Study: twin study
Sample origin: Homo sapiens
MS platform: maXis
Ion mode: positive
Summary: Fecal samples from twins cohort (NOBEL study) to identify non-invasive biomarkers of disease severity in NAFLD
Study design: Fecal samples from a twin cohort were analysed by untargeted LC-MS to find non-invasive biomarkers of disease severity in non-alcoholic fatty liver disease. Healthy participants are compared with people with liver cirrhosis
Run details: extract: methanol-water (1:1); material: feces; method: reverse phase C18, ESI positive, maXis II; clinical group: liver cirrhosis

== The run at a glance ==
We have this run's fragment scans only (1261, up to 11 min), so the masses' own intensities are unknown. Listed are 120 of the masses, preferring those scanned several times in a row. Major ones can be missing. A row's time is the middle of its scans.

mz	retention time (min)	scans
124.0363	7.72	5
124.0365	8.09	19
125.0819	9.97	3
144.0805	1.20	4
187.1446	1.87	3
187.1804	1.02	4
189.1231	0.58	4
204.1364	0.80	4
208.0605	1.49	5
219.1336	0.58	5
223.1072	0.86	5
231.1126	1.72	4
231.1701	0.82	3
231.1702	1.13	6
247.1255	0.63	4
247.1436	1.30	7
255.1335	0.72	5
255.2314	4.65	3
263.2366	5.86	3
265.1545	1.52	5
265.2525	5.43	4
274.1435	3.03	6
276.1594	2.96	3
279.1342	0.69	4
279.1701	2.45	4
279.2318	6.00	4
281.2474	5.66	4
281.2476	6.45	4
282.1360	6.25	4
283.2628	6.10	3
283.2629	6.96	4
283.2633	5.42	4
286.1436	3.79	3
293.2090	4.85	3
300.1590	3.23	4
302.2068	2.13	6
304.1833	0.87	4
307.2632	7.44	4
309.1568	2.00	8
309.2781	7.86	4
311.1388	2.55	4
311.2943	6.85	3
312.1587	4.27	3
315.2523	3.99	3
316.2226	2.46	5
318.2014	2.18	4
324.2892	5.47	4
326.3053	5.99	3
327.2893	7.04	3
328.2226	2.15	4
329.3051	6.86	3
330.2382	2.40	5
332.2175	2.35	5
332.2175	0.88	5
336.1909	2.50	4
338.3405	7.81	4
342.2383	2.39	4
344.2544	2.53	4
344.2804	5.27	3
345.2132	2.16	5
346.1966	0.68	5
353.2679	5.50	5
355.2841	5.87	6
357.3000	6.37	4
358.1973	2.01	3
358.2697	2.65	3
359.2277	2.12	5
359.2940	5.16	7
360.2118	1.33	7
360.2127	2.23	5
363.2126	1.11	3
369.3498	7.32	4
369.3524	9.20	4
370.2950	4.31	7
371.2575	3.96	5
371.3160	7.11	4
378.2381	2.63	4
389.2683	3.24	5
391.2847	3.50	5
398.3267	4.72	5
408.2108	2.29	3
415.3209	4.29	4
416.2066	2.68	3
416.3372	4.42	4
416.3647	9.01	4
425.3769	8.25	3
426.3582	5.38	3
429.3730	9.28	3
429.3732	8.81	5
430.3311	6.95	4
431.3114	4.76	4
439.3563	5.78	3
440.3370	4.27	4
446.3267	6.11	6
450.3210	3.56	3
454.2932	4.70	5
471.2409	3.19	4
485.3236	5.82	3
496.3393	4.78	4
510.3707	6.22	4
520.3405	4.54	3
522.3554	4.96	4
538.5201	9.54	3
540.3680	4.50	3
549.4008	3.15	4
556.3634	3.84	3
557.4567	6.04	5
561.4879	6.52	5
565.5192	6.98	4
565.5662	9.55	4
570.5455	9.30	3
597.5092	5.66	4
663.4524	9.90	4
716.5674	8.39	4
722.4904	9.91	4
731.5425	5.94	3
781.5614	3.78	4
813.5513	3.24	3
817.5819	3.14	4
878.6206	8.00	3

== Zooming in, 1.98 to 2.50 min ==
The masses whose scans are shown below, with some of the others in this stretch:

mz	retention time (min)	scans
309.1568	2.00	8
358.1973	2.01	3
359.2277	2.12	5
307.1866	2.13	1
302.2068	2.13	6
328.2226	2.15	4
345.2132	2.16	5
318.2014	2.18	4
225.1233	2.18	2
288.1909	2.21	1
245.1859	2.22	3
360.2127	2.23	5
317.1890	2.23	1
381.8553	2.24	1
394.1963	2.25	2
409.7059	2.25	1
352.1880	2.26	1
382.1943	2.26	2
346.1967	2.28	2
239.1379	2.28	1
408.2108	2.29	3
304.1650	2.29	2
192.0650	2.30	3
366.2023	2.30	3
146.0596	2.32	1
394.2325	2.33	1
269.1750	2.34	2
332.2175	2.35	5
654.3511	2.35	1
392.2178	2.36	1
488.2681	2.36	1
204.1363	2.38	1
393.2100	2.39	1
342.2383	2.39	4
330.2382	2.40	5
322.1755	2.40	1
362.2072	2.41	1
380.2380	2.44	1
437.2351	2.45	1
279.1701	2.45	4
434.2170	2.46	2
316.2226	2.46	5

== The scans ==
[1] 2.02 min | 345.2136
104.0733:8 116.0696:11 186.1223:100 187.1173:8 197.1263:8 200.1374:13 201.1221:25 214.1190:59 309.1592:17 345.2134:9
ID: Tentative composition C15H29N4O5+. A better scan would help confirm this. Estimated probability 0.65.
Annotated peaks: 345.2134: precursor; 201.1221: C9H17N2O3+; 186.1223: C8H16N3O2+; 116.0696: C5H10NO2+
Candidates for C15H28N4O5 [M+H]+, with the chance of each: 0.04 Asn-Ile-Val, CCC(C)C(NC(=O)C(N)CC(N)=O)C(=O)NC(C(=O)O)C(C)C; 0.03 Val-Asn-Ile, CCC(C)C(NC(=O)C(CC(N)=O)NC(=O)C(N)C(C)C)C(=O)O; 0.03 COC(=O)C(C)(C)NC(=O)C(CC(C)C)NC(=O)CNC(=O)CN; 0.03 Asn-Val-Ile, CCC(C)C(NC(=O)C(NC(=O)C(N)CC(N)=O)C(C)C)C(=O)O; 0.87 not listed

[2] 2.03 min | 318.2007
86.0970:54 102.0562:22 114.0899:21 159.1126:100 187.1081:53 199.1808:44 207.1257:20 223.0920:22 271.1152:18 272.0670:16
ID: Tentative composition C14H28N3O5+. A better scan would help confirm this. Estimated probability 0.85.
Annotated peaks: 207.1257: C12H17NO2+•; 199.1808: C11H23N2O+; 187.1081: C8H15N2O3+; 159.1126: C7H15N2O2+; 86.0970: C5H12N+
Candidates for C14H27N3O5 [M+H]+, with the chance of each: 0.16 Ser-Ile-Val, CCC(C)C(NC(=O)C(N)CO)C(=O)NC(C(=O)O)C(C)C; 0.07 Ser-Leu-Val, CC(C)CC(NC(=O)C(N)CO)C(=O)NC(C(=O)O)C(C)C; 0.05 Leu-Ser-Val, CC(C)CC(N)C(=O)NC(CO)C(=O)NC(C(=O)O)C(C)C; 0.72 not listed

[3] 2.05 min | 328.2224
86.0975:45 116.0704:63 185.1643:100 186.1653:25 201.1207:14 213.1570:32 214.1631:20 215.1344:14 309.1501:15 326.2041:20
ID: Ion C16H30N3O4+, likely [M+H]+ of C16H29N3O4; structure open.

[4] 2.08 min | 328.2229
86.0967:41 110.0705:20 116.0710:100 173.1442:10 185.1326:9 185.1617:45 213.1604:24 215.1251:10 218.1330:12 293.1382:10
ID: Ion C16H30N3O4+, likely [M+H]+ of C16H29N3O4; structure open. Estimated probability 0.79.
Annotated peaks: 185.1326: C14H17+; 116.0710: C5H10NO2+; 110.0705: C5H8N3+; 86.0967: C5H12N+
Candidates for C16H29N3O4 [M+H]+, with the chance of each: 0.16 Ile-Val-Pro, CCC(C)C(N)C(=O)NC(C(=O)N1CCCC1C(=O)O)C(C)C; 0.15 Leu-Val-Pro, CC(C)CC(N)C(=O)NC(C(=O)N1CCCC1C(=O)O)C(C)C; 0.13 Val-Leu-Pro, CC(C)CC(NC(=O)C(N)C(C)C)C(=O)N1CCCC1C(=O)O; 0.09 Val-Ile-Pro, CCC(C)C(NC(=O)C(N)C(C)C)C(=O)N1CCCC1C(=O)O; 0.47 not listed

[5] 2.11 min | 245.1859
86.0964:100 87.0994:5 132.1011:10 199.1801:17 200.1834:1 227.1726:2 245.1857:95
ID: The ion is C12H25N2O3+. Estimated probability 1.00. Likely class: Carboxylic acids and derivatives. Possibly formed in the source.
Annotated peaks: 245.1857: precursor; 199.1801: C11H23N2O+ (loss of CH2O2); 132.1011: C6H14NO2+; 86.0964: C5H12N+

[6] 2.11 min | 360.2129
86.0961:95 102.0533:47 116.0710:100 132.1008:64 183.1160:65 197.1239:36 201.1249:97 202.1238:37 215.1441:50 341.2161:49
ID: Tentative composition C16H30N3O6+.

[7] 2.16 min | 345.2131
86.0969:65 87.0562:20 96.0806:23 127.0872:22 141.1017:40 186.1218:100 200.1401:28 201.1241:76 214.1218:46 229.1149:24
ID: Tentative composition C15H29N4O5+. A better scan would help confirm this.

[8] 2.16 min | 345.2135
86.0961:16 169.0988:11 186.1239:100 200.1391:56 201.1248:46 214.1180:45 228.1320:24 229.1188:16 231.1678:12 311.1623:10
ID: Ion C15H29N4O5+, likely [M+H]+ of C15H28N4O5; structure open. Estimated probability 0.97.
Annotated peaks: 229.1188: C10H17N2O4+; 214.1180: C9H16N3O3+; 201.1248: C12H15N3+•; 200.1391: C9H18N3O2+; 186.1239: C8H16N3O2+; 86.0961: C5H12N+

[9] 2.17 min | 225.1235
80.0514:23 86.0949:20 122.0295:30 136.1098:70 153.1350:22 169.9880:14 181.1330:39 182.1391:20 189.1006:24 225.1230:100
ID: Tentative composition C11H17N2O3+.

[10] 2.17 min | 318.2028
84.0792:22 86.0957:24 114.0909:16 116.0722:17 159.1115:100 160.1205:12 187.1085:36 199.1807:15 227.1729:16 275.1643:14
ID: Ion C14H28N3O5+, likely [M+H]+ of C14H27N3O5; structure open. A better scan would help confirm this. Estimated probability 0.74.
Annotated peaks: 199.1807: C11H23N2O+; 159.1115: C7H15N2O2+; 114.0909: C6H12NO+; 86.0957: C5H12N+
Candidates for C14H27N3O5 [M+H]+, with the chance of each: 0.16 Ser-Val-Ile, CCC(C)C(NC(=O)C(NC(=O)C(N)CO)C(C)C)C(=O)O; 0.09 Ser-Ile-Val, CCC(C)C(NC(=O)C(N)CO)C(=O)NC(C(=O)O)C(C)C; 0.08 Ser-Leu-Val, CC(C)CC(NC(=O)C(N)CO)C(=O)NC(C(=O)O)C(C)C; 0.06 Ser-Val-Leu, CC(C)CC(NC(=O)C(NC(=O)C(N)CO)C(C)C)C(=O)O; 0.06 Leu-Ser-Val, CC(C)CC(N)C(=O)NC(CO)C(=O)NC(C(=O)O)C(C)C; 0.55 not listed

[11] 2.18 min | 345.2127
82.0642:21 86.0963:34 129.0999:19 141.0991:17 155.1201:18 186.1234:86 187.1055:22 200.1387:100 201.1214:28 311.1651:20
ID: Tentative composition C15H29N4O5+. A better scan would help confirm this. Estimated probability 0.75.
Annotated peaks: 200.1387: C9H18N3O2+; 186.1234: C8H16N3O2+; 86.0963: C5H12N+; 82.0642: C5H8N+
Candidates for C15H28N4O5 [M+H]+, with the chance of each: 0.04 Asn-Ile-Val, CCC(C)C(NC(=O)C(N)CC(N)=O)C(=O)NC(C(=O)O)C(C)C; 0.04 Val-Asn-Ile, CCC(C)C(NC(=O)C(CC(N)=O)NC(=O)C(N)C(C)C)C(=O)O; 0.03 COC(=O)C(C)(C)NC(=O)C(CC(C)C)NC(=O)CNC(=O)CN; 0.03 Asn-Val-Ile, CCC(C)C(NC(=O)C(NC(=O)C(N)CC(N)=O)C(C)C)C(=O)O; 0.86 not listed

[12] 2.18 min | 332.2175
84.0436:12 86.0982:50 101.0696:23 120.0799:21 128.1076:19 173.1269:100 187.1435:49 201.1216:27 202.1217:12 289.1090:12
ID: Tentative composition C15H30N3O5+.

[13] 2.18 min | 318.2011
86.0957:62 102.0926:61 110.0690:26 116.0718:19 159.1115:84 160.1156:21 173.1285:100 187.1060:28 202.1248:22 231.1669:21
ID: Ion C14H28N3O5+, likely [M+H]+ of C14H27N3O5; structure open. Estimated probability 0.78. Likely class: Carboxylic acids and derivatives.
Annotated peaks: 173.1285: C8H17N2O2+; 159.1115: C7H15N2O2+; 86.0957: C5H12N+
Candidates for C14H27N3O5 [M+H]+, with the chance of each: 0.21 Ser-Val-Ile, CCC(C)C(NC(=O)C(NC(=O)C(N)CO)C(C)C)C(=O)O; 0.13 Ser-Ile-Val, CCC(C)C(NC(=O)C(N)CO)C(=O)NC(C(=O)O)C(C)C; 0.11 Ser-Leu-Val, CC(C)CC(NC(=O)C(N)CO)C(=O)NC(C(=O)O)C(C)C; 0.07 Ser-Val-Leu, CC(C)CC(NC(=O)C(NC(=O)C(N)CO)C(C)C)C(=O)O; 0.06 Leu-Ser-Val, CC(C)CC(N)C(=O)NC(CO)C(=O)NC(C(=O)O)C(C)C; 0.42 not listed

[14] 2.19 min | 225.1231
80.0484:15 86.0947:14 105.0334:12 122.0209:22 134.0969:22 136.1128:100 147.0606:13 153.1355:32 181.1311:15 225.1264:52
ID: Small ions: 134.0969 C9H12N+, 80.0484 C5H6N+.

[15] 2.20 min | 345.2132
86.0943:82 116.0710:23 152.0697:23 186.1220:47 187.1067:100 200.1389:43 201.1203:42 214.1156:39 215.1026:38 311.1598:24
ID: Tentative composition C15H29N4O5+.

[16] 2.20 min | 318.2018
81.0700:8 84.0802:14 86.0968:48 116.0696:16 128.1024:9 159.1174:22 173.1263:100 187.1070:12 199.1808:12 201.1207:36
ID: The ion is C14H28N3O5+. A better scan would help confirm this. Some main peaks are unassigned, so the spectrum may be mixed.

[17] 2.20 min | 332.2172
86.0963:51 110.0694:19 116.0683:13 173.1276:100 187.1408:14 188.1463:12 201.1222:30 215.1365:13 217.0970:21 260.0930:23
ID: Tentative composition C15H30N3O5+. Estimated probability 0.77.
Annotated peaks: 201.1222: C9H17N2O3+; 173.1276: C8H17N2O2+; 86.0963: C5H12N+
Candidates for C15H29N3O5 [M+H]+, with the chance of each: 0.23 Ser-Leu-Leu, CC(C)CC(NC(=O)C(CC(C)C)NC(=O)C(N)CO)C(=O)O; 0.15 Ser-Ile-Ile, CCC(C)C(NC(=O)C(NC(=O)C(N)CO)C(C)CC)C(=O)O; 0.10 Ser-Ile-Leu, CCC(C)C(NC(=O)C(N)CO)C(=O)NC(CC(C)C)C(=O)O; 0.08 Ser-Leu-Ile, CCC(C)C(NC(=O)C(CC(C)C)NC(=O)C(N)CO)C(=O)O; 0.05 Thr-Val-Leu, CC(C)CC(NC(=O)C(NC(=O)C(N)C(C)O)C(C)C)C(=O)O; 0.39 not listed

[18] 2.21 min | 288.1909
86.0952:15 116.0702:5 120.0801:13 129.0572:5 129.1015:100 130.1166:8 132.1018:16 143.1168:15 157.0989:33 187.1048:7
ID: Ion C13H26N3O4+, likely [M+H]+ of C13H25N3O4; structure open. Estimated probability 0.75. Likely class: Carboxylic acids and derivatives.
Annotated peaks: 143.1168: C7H15N2O+; 132.1018: C6H14NO2+; 129.1015: C6H13N2O+; 120.0801: C8H10N+; 116.0702: C5H10NO2+; 86.0952: C5H12N+
Candidates for C13H25N3O4 [M+H]+, with the chance of each: 0.10 Gly-Val-Ile, CCC(C)C(NC(=O)C(NC(=O)CN)C(C)C)C(=O)O; 0.10 Gly-Val-Leu, CC(C)CC(NC(=O)C(NC(=O)CN)C(C)C)C(=O)O; 0.04 Gly-Ile-Val, CCC(C)C(NC(=O)CN)C(=O)NC(C(=O)O)C(C)C; 0.76 not listed

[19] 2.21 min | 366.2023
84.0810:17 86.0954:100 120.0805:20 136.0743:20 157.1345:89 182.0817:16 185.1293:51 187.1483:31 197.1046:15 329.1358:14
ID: Tentative composition C18H28N3O5+.

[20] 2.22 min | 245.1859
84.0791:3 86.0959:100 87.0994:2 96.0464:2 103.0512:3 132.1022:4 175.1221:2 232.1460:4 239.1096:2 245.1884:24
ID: Ion C12H25N2O3+, likely [M+H]+ of C12H24N2O3; structure open. Estimated probability 0.84. Likely class: Carboxylic acids and derivatives. A better scan would help confirm this.
Annotated peaks: 86.0959: C5H12N+
Candidates for C12H24N2O3 [M+H]+, with the chance of each: 0.20 Leucylleucine, CC(C)CC(N)C(=O)NC(CC(C)C)C(=O)O; 0.13 H-Leu-Ile-OH, CCC(C)C(NC(=O)C(N)CC(C)C)C(=O)O; 0.04 H-Ile-Leu-OH, CCC(C)C(N)C(=O)NC(CC(C)C)C(=O)O; 0.63 not listed

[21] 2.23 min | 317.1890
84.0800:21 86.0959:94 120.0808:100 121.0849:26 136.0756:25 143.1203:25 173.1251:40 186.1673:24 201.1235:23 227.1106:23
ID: Small ions: 86.0959 C5H12N+, 84.0800 C5H10N+.

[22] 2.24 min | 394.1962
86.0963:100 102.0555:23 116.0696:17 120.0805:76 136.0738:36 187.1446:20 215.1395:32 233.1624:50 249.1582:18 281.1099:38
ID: Ion C19H28N3O6+, likely [M+H]+ of C19H27N3O6; structure open. Estimated probability 0.77.
Annotated peaks: 249.1582: C14H21N2O2+; 215.1395: C10H19N2O3+; 187.1446: C9H19N2O2+; 120.0805: C8H10N+; 116.0696: C5H10NO2+; 102.0555: C4H8NO2+; 86.0963: C5H12N+
Candidates for C19H27N3O6 [M+H]+, with the chance of each: 0.34 Leu-Phe-Asp, CC(C)CC(N)C(=O)NC(Cc1ccccc1)C(=O)NC(CC(=O)O)C(=O)O; 0.10 Phe-Leu-Asp, CC(C)CC(NC(=O)C(N)Cc1ccccc1)C(=O)NC(CC(=O)O)C(=O)O; 0.09 Leu-Asp-Phe, CC(C)CC(N)C(=O)NC(CC(=O)O)C(=O)NC(Cc1ccccc1)C(=O)O; 0.07 Ile-Phe-Asp, CCC(C)C(N)C(=O)NC(Cc1ccccc1)C(=O)NC(CC(=O)O)C(=O)O; 0.03 Phe-Ile-Asp, CCC(C)C(NC(=O)C(N)Cc1ccccc1)C(=O)NC(CC(=O)O)C(=O)O; 0.37 not listed

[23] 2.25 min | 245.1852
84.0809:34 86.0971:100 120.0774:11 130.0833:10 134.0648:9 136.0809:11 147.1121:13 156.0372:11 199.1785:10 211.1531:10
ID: Ion C12H25N2O3+, likely [M+H]+ of C12H24N2O3; structure open. Estimated probability 0.90. Likely class: Carboxylic acids and derivatives.
Annotated peaks: 147.1121: C6H15N2O2+ (loss of C6H10O); 86.0971: C5H12N+; 84.0809: C5H10N+
Candidates for C12H24N2O3 [M+H]+, with the chance of each: 0.18 Leucylleucine, CC(C)CC(N)C(=O)NC(CC(C)C)C(=O)O; 0.07 H-Leu-Ile-OH, CCC(C)C(NC(=O)C(N)CC(C)C)C(=O)O; 0.75 not listed

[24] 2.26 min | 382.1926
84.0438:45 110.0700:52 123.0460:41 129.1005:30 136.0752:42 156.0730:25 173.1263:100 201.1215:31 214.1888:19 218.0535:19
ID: Tentative composition C16H29N3NaO6+. Another ion of the same compound would help confirm this. Estimated probability 0.69.
Annotated peaks: 201.1215: C7H18N2NaO3+; 156.0730: C4H11N3NaO2+; 136.0752: C8H10NO+; 84.0438: C4H6NO+

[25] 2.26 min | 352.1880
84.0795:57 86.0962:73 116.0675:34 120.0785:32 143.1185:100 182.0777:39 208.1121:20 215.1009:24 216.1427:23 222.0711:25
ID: Tentative composition C17H26N3O5+. A better scan would help confirm this.

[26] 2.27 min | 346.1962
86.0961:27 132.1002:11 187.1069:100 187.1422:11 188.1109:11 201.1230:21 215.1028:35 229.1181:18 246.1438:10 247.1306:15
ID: Ion C15H28N3O6+, likely [M+H]+ of C15H27N3O6; structure open. Estimated probability 0.94.
Annotated peaks: 247.1306: C13H17N3O2+•; 246.1438: C10H20N3O4+; 229.1181: C10H17N2O4+; 215.1028: C9H15N2O4+; 201.1230: C9H17N2O3+; 187.1069: C8H15N2O3+; 86.0961: C5H12N+

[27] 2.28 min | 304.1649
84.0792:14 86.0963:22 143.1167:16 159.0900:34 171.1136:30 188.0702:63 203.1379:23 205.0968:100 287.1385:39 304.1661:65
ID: Likely Val-trp, CC(C)C(N)C(=O)NC(Cc1c[nH]c2ccccc12)C(=O)O or a close isomer (C16H21N3O3, [M+H]+). Estimated probability 0.76. Likely class: Carboxylic acids and derivatives.
Annotated peaks: 304.1661: precursor; 287.1385: C16H19N2O3+ (loss of NH3); 205.0968: C11H13N2O2+ (loss of C5H9NO); 188.0702: C11H10NO2+; 143.1167: C7H15N2O+; 86.0963: C5H12N+
Candidates for C16H21N3O3 [M+H]+, with the chance of each: 0.37 Val-trp, CC(C)C(N)C(=O)NC(Cc1c[nH]c2ccccc12)C(=O)O; 0.29 2-(2-aminopentanoylamino)-3-(1H-indol-3-yl)propanoic acid, CCCC(N)C(=O)NC(Cc1c[nH]c2ccccc12)C(=O)O; 0.03 tryptophylvaline, CC(C)C(NC(=O)C(N)Cc1c[nH]c2ccccc12)C(=O)O; 0.31 not listed

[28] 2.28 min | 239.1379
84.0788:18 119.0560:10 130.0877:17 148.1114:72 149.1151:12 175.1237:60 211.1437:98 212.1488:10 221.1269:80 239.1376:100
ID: Tentative composition C12H19N2O3+. Estimated probability 0.56.
Annotated peaks: 239.1376: precursor; 221.1269: C12H17N2O2+ (loss of H2O); 211.1437: C11H19N2O2+ (loss of CO); 148.1114: C10H14N+ (loss of C2H5NO3)

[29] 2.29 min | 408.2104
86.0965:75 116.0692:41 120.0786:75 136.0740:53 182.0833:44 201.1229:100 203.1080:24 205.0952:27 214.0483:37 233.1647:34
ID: Ion C20H30N3O6+, likely [M+H]+ of C20H29N3O6; structure open. A better scan would help confirm this. Estimated probability 0.71.
Annotated peaks: 233.1647: C14H21N2O+; 214.0483: C12H8NO3+; 201.1229: C9H17N2O3+; 182.0833: C12H10N2+•; 86.0965: C5H12N+
Candidates for C20H29N3O6 [M+H]+, with the chance of each: 0.11 Ile-Phe-Glu, CCC(C)C(N)C(=O)NC(Cc1ccccc1)C(=O)NC(CCC(=O)O)C(=O)O; 0.09 Phe-Ile-Glu, CCC(C)C(NC(=O)C(N)Cc1ccccc1)C(=O)NC(CCC(=O)O)C(=O)O; 0.04 Phe-Leu-Glu, CC(C)CC(NC(=O)C(N)Cc1ccccc1)C(=O)NC(CCC(=O)O)C(=O)O; 0.76 not listed

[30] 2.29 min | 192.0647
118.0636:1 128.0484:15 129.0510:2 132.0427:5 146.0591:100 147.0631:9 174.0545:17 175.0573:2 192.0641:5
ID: Likely (2-oxo-2,3-dihydro-1H-indol-3-yl)acetic acid, O=C(O)CC1C(O)=Nc2ccccc21 (C10H9NO3, [M+H]+). Estimated probability 0.78. Likely class: Indoles and derivatives.
Annotated peaks: 192.0641: precursor; 174.0545: C10H8NO2+ (loss of H2O); 146.0591: C9H8NO+ (loss of CH2O2); 128.0484: C9H6N+ (loss of CH2O2 + H2O)
Candidates for C10H9NO3 [M+H]+, with the chance of each: 0.78 (2-oxo-2,3-dihydro-1H-indol-3-yl)acetic acid, O=C(O)CC1C(O)=Nc2ccccc21; 0.03 4-hydroxy-1,2-dihydroquinoline-2-carboxylic acid, O=C(O)C1C=C(O)c2ccccc2N1; 0.19 not listed

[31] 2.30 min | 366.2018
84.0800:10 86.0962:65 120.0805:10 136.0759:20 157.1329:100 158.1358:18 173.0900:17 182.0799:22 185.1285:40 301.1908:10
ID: Ion C18H28N3O5+, likely [M+H]+ of C18H27N3O5; structure open. Estimated probability 0.80.
Annotated peaks: 185.1285: C9H17N2O2+; 182.0799: C9H12NO3+; 157.1329: C8H17N2O+; 136.0759: C8H10NO+; 120.0805: C8H10N+; 86.0962: C5H12N+; 84.0800: C5H10N+
Candidates for C18H27N3O5 [M+H]+, with the chance of each: 0.20 Ile-Ala-Tyr, CCC(C)C(N)C(=O)NC(C)C(=O)NC(Cc1ccc(O)cc1)C(=O)O; 0.12 Ala-Leu-Tyr, CC(C)CC(NC(=O)C(C)N)C(=O)NC(Cc1ccc(O)cc1)C(=O)O; 0.11 Leu-Ala-Tyr, CC(C)CC(N)C(=O)NC(C)C(=O)NC(Cc1ccc(O)cc1)C(=O)O; 0.08 Ala-Ile-Tyr, CCC(C)C(NC(=O)C(C)N)C(=O)NC(Cc1ccc(O)cc1)C(=O)O; 0.49 not listed

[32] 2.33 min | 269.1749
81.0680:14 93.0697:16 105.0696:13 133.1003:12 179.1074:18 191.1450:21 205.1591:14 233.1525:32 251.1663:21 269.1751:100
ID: Neutral losses: 2 H2O to 233.1525, CH2O2 + H2O to 205.1591. Small ions: 133.1003 C10H13+, 105.0696 C8H9+, 93.0697 C7H9+.

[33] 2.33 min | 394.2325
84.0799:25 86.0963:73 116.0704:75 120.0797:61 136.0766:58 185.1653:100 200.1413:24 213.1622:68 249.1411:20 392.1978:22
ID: Tentative composition C20H32N3O5+. Estimated probability 0.56.
Annotated peaks: 213.1622: C16H21+; 120.0797: C8H10N+; 116.0704: C5H10NO2+; 86.0963: C5H12N+; 84.0799: C5H10N+
Candidates for C20H31N3O5 [M+H]+, with the chance of each: 0.21 Ile-Val-Tyr, CCC(C)C(N)C(=O)NC(C(=O)NC(Cc1ccc(O)cc1)C(=O)O)C(C)C; 0.08 Val-Ile-Tyr, CCC(C)C(NC(=O)C(N)C(C)C)C(=O)NC(Cc1ccc(O)cc1)C(=O)O; 0.06 Leu-Val-Tyr, CC(C)CC(N)C(=O)NC(C(=O)NC(Cc1ccc(O)cc1)C(=O)O)C(C)C; 0.05 Val-Leu-Tyr, CC(C)CC(NC(=O)C(N)C(C)C)C(=O)NC(Cc1ccc(O)cc1)C(=O)O; 0.60 not listed

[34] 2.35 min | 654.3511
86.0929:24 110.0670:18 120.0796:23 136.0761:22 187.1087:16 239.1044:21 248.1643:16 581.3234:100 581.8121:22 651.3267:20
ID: Small ions: 136.0761 C8H10NO+, 120.0796 C8H10N+.

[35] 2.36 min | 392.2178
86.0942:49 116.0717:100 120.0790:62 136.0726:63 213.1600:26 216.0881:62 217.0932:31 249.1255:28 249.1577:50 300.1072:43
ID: Tentative composition C20H30N3O5+.

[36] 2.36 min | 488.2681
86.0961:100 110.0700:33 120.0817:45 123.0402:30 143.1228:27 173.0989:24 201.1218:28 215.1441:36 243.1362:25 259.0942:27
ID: Small ions: 86.0961 C5H12N+.

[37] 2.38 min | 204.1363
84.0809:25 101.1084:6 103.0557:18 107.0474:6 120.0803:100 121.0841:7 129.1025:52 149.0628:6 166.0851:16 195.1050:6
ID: Small ions: 129.1025 C6H13N2O+, 120.0803 C8H10N+, 84.0809 C5H10N+.

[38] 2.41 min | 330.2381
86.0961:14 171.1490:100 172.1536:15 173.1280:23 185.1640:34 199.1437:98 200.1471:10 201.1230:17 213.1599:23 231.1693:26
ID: Ion C16H32N3O4+, likely [M+H]+ of C16H31N3O4; structure open. Estimated probability 0.99.
Annotated peaks: 231.1693: C11H23N2O3+ (loss of C5H9NO); 213.1599: C11H21N2O2+; 201.1230: C9H17N2O3+; 199.1437: C10H19N2O2+; 185.1640: C10H21N2O+; 173.1280: C8H17N2O2+; 171.1490: C9H19N2O+; 86.0961: C5H12N+
Candidates for C16H31N3O4 [M+H]+, with the chance of each: 0.16 Val-Val-Ile, CCC(C)C(NC(=O)C(NC(=O)C(N)C(C)C)C(C)C)C(=O)O; 0.12 Val-Val-Leu, CC(C)CC(NC(=O)C(NC(=O)C(N)C(C)C)C(C)C)C(=O)O; 0.72 not listed

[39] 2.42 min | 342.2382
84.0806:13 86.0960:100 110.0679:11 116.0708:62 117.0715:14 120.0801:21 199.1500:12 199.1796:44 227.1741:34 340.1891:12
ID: The ion is C17H32N3O4+. Estimated probability 0.92.
Annotated peaks: 227.1741: C12H23N2O2+; 199.1796: C11H23N2O+; 120.0801: C8H10N+; 116.0708: C5H10NO2+; 86.0960: C5H12N+; 84.0806: C5H10N+
Candidates for C17H31N3O4 [M+H]+, with the chance of each: 0.19 Leu-Ile-Pro, CCC(C)C(NC(=O)C(N)CC(C)C)C(=O)N1CCCC1C(=O)O; 0.18 Ile-Ile-Pro, CCC(C)C(N)C(=O)NC(C(=O)N1CCCC1C(=O)O)C(C)CC; 0.17 Ile-Leu-Pro, CCC(C)C(N)C(=O)NC(CC(C)C)C(=O)N1CCCC1C(=O)O; 0.14 Leu-Leu-Pro, CC(C)CC(N)C(=O)NC(CC(C)C)C(=O)N1CCCC1C(=O)O; 0.32 not listed

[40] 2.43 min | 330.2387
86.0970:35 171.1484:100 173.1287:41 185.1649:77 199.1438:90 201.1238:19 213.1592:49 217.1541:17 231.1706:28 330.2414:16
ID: Ion C16H32N3O4+, likely [M+H]+ of C16H31N3O4; structure open. Estimated probability 0.98.
Annotated peaks: 330.2414: precursor; 231.1706: C11H23N2O3+ (loss of C5H9NO); 217.1541: C10H21N2O3+; 213.1592: C11H21N2O2+; 201.1238: C9H17N2O3+; 199.1438: C10H19N2O2+; 185.1649: C10H21N2O+; 173.1287: C8H17N2O2+; 171.1484: C9H19N2O+; 86.0970: C5H12N+
Candidates for C16H31N3O4 [M+H]+, with the chance of each: 0.08 Leu-Val-Val, CC(C)CC(N)C(=O)NC(C(=O)NC(C(=O)O)C(C)C)C(C)C; 0.04 Ile-Val-Val, CCC(C)C(N)C(=O)NC(C(=O)NC(C(=O)O)C(C)C)C(C)C; 0.88 not listed

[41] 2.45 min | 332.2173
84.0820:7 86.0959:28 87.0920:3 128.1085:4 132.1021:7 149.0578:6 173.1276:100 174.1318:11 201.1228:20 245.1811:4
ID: Ion C15H30N3O5+, likely [M+H]+ of C15H29N3O5; structure open. Estimated probability 0.95. Likely class: Carboxylic acids and derivatives.
Annotated peaks: 201.1228: C9H17N2O3+; 173.1276: C8H17N2O2+; 132.1021: C6H14NO2+; 86.0959: C5H12N+
Candidates for C15H29N3O5 [M+H]+, with the chance of each: 0.23 Ser-Leu-Leu, CC(C)CC(NC(=O)C(CC(C)C)NC(=O)C(N)CO)C(=O)O; 0.09 Ser-Leu-Ile, CCC(C)C(NC(=O)C(CC(C)C)NC(=O)C(N)CO)C(=O)O; 0.07 Ser-Ile-Leu, CCC(C)C(NC(=O)C(N)CO)C(=O)NC(CC(C)C)C(=O)O; 0.05 Ser-Ile-Ile, CCC(C)C(NC(=O)C(NC(=O)C(N)CO)C(C)CC)C(=O)O; 0.56 not listed

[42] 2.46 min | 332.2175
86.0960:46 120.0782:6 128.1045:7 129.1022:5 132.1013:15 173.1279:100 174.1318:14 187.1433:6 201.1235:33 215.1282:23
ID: Ion C15H30N3O5+, likely [M+H]+ of C15H29N3O5; structure open. Estimated probability 0.94. Likely class: Carboxylic acids and derivatives.
Annotated peaks: 215.1282: C11H19O4+; 201.1235: C9H17N2O3+; 187.1433: C9H19N2O2+; 173.1279: C8H17N2O2+; 132.1013: C6H14NO2+; 129.1022: C6H13N2O+; 86.0960: C5H12N+
Candidates for C15H29N3O5 [M+H]+, with the chance of each: 0.23 Ser-Leu-Leu, CC(C)CC(NC(=O)C(CC(C)C)NC(=O)C(N)CO)C(=O)O; 0.09 Ser-Leu-Ile, CCC(C)C(NC(=O)C(CC(C)C)NC(=O)C(N)CO)C(=O)O; 0.07 Ser-Ile-Leu, CCC(C)C(NC(=O)C(N)CO)C(=O)NC(CC(C)C)C(=O)O; 0.05 Ser-Ile-Ile, CCC(C)C(NC(=O)C(NC(=O)C(N)CO)C(C)CC)C(=O)O; 0.56 not listed

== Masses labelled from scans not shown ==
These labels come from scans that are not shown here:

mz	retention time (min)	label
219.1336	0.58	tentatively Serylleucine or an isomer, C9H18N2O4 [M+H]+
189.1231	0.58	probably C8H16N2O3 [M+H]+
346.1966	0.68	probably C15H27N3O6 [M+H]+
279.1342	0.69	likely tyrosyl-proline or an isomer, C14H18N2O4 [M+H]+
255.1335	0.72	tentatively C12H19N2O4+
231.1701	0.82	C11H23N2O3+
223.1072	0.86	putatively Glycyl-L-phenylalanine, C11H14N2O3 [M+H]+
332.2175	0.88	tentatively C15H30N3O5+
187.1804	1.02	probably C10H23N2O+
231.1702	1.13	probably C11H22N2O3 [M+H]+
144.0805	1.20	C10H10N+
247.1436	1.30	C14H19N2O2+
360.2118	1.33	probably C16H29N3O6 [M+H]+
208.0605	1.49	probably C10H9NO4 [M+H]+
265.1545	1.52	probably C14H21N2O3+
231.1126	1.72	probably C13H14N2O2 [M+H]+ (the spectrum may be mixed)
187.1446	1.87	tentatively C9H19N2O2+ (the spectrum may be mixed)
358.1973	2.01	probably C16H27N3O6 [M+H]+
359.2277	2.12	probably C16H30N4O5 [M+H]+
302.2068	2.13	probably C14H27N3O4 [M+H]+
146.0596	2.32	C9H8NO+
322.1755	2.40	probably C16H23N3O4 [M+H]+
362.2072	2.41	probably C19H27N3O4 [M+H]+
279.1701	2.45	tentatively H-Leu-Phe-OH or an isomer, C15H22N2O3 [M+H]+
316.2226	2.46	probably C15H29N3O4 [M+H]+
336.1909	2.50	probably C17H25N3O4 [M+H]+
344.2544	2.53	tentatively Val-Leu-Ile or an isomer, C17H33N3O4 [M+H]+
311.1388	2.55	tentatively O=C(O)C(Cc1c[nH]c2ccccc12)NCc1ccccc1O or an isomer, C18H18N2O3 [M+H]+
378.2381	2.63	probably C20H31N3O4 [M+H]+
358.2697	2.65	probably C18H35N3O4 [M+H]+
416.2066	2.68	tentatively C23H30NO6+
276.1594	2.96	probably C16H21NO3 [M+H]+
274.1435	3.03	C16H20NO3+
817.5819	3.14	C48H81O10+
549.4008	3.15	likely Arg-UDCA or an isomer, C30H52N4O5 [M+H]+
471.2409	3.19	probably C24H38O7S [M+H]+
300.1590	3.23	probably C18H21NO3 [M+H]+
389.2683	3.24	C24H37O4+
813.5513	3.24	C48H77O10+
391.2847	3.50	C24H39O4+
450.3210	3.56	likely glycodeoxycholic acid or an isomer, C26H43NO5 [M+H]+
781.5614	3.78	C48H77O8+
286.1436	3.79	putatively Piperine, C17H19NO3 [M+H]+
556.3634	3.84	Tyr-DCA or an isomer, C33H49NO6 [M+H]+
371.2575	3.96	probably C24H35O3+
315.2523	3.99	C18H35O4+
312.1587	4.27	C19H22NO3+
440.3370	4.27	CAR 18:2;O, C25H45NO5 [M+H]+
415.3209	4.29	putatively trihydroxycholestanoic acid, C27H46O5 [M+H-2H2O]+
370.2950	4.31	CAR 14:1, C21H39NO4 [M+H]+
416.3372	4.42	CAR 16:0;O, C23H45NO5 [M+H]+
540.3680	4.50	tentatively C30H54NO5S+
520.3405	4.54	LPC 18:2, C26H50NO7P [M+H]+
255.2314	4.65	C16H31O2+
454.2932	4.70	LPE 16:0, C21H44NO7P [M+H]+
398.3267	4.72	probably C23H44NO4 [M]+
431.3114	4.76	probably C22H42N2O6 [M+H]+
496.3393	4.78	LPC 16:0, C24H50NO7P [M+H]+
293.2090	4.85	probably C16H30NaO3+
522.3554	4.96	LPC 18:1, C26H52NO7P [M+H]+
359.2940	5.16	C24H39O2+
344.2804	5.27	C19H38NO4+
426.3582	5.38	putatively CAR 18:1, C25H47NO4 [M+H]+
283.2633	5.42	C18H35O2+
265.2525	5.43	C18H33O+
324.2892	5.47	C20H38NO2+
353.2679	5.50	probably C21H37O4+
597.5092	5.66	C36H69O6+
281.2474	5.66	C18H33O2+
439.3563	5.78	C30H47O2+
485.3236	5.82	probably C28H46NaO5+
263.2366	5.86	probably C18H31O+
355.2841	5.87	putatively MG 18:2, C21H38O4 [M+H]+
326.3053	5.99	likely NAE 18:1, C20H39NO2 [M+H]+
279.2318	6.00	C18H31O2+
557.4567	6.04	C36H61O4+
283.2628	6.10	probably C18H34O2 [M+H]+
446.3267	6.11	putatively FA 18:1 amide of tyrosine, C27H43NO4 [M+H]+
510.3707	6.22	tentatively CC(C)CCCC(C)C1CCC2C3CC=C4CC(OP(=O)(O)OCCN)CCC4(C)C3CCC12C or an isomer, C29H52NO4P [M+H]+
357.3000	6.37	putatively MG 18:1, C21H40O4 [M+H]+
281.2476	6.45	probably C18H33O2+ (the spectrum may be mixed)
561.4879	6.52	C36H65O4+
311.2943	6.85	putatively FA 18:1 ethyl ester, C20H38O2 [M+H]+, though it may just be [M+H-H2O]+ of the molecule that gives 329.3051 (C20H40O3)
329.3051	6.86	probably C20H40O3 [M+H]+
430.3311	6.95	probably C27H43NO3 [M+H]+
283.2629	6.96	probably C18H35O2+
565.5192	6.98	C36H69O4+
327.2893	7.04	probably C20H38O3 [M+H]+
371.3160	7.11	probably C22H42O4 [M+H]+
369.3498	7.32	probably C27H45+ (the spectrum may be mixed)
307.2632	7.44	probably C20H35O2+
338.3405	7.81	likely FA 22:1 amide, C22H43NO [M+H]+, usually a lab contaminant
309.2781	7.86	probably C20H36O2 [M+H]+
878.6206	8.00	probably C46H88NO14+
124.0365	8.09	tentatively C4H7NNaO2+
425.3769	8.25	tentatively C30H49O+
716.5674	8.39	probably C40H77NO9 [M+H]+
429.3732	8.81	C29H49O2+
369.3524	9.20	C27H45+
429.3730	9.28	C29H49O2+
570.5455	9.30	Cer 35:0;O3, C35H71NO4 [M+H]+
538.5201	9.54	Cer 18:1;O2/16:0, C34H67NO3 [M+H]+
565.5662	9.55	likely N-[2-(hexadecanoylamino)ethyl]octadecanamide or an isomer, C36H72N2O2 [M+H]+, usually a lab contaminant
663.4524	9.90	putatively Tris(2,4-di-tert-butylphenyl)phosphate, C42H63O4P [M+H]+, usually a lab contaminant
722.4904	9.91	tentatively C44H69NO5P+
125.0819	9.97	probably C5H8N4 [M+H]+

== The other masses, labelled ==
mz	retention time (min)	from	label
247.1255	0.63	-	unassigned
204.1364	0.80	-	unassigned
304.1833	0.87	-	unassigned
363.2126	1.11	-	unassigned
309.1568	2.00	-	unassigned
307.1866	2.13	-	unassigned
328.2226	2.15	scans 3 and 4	probably C16H29N3O4 [M+H]+
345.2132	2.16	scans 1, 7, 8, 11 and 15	probably C15H28N4O5 [M+H]+
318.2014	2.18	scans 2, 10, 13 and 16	probably C14H27N3O5 [M+H]+
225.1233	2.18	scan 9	tentatively C11H17N2O3+
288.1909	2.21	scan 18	probably C13H25N3O4 [M+H]+
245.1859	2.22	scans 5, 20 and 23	probably C12H24N2O3 [M+H]+
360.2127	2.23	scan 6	tentatively C16H30N3O6+
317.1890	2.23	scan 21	unassigned
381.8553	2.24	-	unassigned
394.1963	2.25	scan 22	probably C19H27N3O6 [M+H]+
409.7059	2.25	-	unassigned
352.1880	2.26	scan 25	tentatively C17H26N3O5+
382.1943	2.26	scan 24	tentatively C16H29N3NaO6+
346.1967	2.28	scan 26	probably C15H27N3O6 [M+H]+
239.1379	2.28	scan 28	tentatively C12H19N2O3+
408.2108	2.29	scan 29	probably C20H29N3O6 [M+H]+
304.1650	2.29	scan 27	likely Val-trp or an isomer, C16H21N3O3 [M+H]+
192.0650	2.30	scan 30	likely (2-oxo-2,3-dihydro-1H-indol-3-yl)acetic acid, C10H9NO3 [M+H]+
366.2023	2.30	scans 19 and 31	probably C18H27N3O5 [M+H]+
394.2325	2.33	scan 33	tentatively C20H32N3O5+
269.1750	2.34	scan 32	unassigned
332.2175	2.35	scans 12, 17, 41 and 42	probably C15H29N3O5 [M+H]+
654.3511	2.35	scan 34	unassigned
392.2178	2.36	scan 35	tentatively C20H30N3O5+
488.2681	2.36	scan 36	unassigned
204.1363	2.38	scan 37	unassigned
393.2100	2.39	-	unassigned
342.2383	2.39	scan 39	C17H32N3O4+
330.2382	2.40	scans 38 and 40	probably C16H31N3O4 [M+H]+
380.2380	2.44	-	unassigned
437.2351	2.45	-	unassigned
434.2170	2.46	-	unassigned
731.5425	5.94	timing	probably [2M+Na]+ of the molecule that gives 355.2841 (putatively MG 18:2)
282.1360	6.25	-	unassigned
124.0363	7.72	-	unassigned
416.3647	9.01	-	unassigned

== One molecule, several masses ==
- At 5.87 min, 2 masses probably come from one molecule, putatively MG 18:2 (C21H38O4): 355.2841 [M+H]+ and 731.5425 [2M+Na]+.